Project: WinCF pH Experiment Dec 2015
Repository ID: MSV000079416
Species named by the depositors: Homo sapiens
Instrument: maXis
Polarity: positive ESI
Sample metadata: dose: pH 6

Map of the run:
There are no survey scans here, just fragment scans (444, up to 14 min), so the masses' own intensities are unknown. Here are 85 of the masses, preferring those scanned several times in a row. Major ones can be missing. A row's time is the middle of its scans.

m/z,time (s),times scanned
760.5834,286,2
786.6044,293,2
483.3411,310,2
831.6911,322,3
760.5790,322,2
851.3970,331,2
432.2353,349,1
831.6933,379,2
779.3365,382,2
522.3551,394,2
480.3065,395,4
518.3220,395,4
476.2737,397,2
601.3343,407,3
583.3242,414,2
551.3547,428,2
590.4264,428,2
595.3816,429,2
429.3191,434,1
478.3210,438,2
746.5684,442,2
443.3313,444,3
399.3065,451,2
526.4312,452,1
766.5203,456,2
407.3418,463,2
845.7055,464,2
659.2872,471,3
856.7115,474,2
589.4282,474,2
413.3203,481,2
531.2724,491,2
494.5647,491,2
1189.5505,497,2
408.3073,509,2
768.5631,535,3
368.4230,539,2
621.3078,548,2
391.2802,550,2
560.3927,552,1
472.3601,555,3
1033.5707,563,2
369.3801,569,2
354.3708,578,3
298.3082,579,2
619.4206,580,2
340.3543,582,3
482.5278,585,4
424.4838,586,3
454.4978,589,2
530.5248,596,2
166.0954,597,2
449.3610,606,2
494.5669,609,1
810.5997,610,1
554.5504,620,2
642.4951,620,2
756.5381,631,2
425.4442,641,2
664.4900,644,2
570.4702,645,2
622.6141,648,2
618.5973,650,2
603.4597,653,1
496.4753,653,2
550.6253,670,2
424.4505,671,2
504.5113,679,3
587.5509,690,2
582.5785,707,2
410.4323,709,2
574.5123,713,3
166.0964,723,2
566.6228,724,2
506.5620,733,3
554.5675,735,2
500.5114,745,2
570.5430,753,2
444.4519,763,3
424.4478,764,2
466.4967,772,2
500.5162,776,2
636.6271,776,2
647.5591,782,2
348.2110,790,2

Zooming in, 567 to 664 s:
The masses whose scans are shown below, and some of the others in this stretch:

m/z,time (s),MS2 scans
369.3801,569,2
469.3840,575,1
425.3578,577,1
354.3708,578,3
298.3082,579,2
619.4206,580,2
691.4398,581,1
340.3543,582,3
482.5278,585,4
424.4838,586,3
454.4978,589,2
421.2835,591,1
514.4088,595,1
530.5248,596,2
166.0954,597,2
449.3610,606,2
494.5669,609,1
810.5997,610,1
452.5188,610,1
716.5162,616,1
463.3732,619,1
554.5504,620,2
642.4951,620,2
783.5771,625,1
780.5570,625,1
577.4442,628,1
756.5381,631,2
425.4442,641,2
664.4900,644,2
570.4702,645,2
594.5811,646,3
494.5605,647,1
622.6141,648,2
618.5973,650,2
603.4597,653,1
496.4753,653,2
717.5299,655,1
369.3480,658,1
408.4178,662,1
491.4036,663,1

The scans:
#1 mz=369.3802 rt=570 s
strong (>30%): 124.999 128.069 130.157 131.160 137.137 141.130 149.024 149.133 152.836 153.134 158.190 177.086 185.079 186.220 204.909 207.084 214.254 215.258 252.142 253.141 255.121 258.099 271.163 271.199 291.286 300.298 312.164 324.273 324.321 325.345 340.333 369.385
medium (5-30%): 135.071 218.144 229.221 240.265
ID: Ion formula probably C23H49N2O+. This scan alone may not settle the call.

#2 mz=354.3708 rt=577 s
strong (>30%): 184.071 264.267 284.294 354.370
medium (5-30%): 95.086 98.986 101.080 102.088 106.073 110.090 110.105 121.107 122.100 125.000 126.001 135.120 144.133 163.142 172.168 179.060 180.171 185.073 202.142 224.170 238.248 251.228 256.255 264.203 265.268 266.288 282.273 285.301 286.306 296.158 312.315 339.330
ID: No confident formula. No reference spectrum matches.

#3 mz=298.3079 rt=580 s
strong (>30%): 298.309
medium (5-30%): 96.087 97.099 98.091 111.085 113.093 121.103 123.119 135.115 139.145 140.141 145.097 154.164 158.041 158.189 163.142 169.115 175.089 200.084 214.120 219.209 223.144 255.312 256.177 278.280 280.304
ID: Ion formula probably C19H40NO+.

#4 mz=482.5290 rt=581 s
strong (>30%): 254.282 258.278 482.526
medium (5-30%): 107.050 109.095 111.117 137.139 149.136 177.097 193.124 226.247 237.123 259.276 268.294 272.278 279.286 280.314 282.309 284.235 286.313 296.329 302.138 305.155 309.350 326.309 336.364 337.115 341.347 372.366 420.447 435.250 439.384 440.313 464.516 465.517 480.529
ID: Composition C32H68NO+; not identified further. This scan alone may not settle the call.

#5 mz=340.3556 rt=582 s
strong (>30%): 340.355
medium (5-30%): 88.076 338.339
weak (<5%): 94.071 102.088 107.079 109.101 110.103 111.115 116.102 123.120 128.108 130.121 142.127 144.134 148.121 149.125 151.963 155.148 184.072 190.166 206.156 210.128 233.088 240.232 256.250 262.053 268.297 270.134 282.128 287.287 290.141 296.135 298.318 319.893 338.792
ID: Ion formula probably C22H46NO+.

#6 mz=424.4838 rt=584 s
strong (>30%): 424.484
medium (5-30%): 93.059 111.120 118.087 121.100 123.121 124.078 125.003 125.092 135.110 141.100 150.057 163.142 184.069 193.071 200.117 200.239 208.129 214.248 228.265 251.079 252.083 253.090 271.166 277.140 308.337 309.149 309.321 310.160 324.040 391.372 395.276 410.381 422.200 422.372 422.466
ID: Ion formula probably C29H62N+. This scan alone may not settle the call.

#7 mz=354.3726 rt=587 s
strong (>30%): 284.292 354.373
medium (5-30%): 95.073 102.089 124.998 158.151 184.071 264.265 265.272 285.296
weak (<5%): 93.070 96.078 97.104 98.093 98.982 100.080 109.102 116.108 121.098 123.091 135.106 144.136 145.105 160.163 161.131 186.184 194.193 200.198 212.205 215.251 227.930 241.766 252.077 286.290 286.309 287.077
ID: Low-mass fragments fit 123.091 C7H11N2+, 93.070 C7H9+. No confident formula. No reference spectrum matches.

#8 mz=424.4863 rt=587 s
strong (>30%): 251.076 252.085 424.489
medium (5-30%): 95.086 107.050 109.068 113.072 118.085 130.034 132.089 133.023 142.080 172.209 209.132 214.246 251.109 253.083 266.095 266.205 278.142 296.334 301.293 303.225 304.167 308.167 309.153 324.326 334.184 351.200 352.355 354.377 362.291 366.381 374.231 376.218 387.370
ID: Ion formula probably C29H62N+. This scan alone may not settle the call. Some main peaks are unassigned, so the spectrum may be mixed.

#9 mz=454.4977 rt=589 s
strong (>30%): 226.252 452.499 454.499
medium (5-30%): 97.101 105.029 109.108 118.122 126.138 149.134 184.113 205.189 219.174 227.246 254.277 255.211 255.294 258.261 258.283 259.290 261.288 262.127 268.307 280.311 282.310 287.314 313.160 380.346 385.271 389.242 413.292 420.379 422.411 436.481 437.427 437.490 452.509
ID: Ion formula probably C30H64NO+. This scan alone may not settle the call. Some main peaks are unassigned, so the spectrum may be mixed.

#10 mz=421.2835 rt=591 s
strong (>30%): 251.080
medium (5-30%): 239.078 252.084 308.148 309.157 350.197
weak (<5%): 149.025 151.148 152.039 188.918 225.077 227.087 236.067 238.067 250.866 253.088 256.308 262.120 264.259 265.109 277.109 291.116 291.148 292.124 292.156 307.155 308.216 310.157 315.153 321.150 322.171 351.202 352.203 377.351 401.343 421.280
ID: Tentatively 1-(2-ethylhexylamino)-4-(pentylamino)anthracene-9,10-dione, CCCCCNc1ccc(NCC(CC)CCCC)c2c1C(=O)c1ccccc1C2=O or a related isomer (C27H36N2O2, [M+H]+). Class: Anthracenes.
Annotated peaks:
  m/z 251.080 C15H11N2O2+
  m/z 309.157 C19H21N2O2+
  m/z 350.197 C22H26N2O2+•
  m/z 421.280 precursor
Chance of each structure for C27H36N2O2 [M+H]+:
  1-(2-ethylhexylamino)-4-(pentylamino)anthracene-9,10-dione, CCCCCNc1ccc(NCC(CC)CCCC)c2c1C(=O)c1ccccc1C2=O 9%
  CCCCC(CC)CNc1ccc(NCCC(C)C)c2c1C(=O)c1ccccc1C2=O 4%
  CCCCCCCCNc1ccc(NCCCCC)c2c1C(=O)c1ccccc1C2=O (in silico) 4%
  something else 83%

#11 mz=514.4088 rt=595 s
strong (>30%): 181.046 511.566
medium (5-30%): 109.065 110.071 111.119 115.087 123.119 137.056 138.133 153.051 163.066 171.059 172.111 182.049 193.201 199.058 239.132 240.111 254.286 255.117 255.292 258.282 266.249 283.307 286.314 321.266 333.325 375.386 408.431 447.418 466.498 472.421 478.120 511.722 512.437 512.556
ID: Low-mass fragments fit 172.111 C12H14N+, 115.087 C5H11N2O+. No confident formula. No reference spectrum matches.

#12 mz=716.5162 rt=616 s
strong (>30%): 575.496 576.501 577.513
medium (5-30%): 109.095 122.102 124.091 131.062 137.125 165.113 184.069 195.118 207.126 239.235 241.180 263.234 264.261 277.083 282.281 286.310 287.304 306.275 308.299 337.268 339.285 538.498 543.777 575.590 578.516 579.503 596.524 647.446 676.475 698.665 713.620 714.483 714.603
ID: Composition C39H75NO8P+; not identified further. Class: Glycerophospholipids.
Annotated peaks:
  m/z 195.118 C15H15+
  m/z 239.235 C16H31O+
  m/z 241.180 C14H25O3+
  m/z 286.310 C18H40NO+
  m/z 538.498 C37H64NO+
  m/z 577.513 C37H69O4+
  m/z 596.524 C36H70NO5+

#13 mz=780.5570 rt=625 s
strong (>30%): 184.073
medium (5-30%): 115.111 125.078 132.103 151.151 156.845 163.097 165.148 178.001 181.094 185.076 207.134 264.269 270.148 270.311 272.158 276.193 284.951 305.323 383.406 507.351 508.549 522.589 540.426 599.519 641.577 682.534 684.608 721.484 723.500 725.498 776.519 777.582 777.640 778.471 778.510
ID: Precursor loses C3H9N to 721.484. No confident formula. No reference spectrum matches.

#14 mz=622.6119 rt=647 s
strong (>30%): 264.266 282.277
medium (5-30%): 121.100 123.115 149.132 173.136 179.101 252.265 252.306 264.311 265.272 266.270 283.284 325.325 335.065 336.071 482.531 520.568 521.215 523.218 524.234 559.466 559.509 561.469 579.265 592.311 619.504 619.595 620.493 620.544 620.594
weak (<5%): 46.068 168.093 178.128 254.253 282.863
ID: Cer 18:1;O2/22:0, C40H79NO3, [M+H]+; ceramide by its class-specific fragments. Double-bond positions are not determined.
Annotated peaks:
  m/z 121.100 C9H13+
  m/z 123.115 C9H15+
  m/z 149.132 C11H17+
  m/z 264.266 C18H34N+
  m/z 282.277 C18H36NO+

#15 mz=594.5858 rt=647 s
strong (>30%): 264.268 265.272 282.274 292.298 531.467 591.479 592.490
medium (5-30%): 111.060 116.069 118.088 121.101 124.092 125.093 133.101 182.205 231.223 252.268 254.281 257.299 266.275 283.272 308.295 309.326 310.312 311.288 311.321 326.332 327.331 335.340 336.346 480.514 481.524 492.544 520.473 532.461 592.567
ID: Low-mass fragments fit 133.101 C10H13+, 121.101 C9H13+. No confident formula. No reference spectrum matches.

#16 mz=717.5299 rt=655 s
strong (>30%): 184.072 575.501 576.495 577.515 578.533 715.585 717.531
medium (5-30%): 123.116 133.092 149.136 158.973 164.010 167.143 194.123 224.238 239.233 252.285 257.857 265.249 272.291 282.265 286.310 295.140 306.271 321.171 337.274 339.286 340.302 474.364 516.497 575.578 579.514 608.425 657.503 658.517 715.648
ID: Low-mass fragments fit 167.143 C11H19O+, 123.116 C9H15+. No confident formula. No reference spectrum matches.

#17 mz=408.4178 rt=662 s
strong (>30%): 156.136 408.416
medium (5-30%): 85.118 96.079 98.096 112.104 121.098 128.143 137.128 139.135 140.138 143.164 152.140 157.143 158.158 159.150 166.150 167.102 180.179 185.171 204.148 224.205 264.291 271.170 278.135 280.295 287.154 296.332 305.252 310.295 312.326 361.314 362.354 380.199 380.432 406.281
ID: Low-mass fragments fit 157.143 C7H17N4+, 128.143 C8H18N+, 98.096 C6H12N+. No confident formula. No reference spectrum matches.

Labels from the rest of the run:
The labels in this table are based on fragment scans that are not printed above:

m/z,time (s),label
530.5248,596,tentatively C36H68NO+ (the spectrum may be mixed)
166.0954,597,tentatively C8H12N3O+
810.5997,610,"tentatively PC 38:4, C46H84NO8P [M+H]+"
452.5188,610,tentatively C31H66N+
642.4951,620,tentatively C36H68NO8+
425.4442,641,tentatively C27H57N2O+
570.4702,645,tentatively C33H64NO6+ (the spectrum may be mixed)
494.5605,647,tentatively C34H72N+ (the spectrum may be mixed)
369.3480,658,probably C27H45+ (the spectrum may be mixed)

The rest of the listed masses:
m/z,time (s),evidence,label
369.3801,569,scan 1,tentatively C23H49N2O+
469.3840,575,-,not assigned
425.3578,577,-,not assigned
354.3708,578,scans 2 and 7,not assigned
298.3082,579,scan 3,tentatively C19H40NO+
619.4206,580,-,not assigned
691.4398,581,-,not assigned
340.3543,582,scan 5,tentatively C22H46NO+
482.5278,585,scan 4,probably C32H68NO+
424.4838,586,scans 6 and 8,tentatively C29H62N+
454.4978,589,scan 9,tentatively C30H64NO+ (the spectrum may be mixed)
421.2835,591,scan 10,"tentatively 1-(2-ethylhexylamino)-4-(pentylamino)anthracene-9,10-dione or an isomer, C27H36N2O2 [M+H]+, usually a lab contaminant"
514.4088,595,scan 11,not assigned
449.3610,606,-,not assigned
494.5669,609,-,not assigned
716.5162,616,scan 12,C39H75NO8P+
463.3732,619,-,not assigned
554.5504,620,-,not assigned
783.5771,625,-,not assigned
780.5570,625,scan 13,not assigned
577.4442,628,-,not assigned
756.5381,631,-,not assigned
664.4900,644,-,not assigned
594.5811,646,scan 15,not assigned
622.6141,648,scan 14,"Cer 18:1;O2/22:0, C40H79NO3 [M+H]+"
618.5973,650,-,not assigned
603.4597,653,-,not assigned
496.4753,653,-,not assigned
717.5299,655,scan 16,not assigned
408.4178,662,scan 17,not assigned
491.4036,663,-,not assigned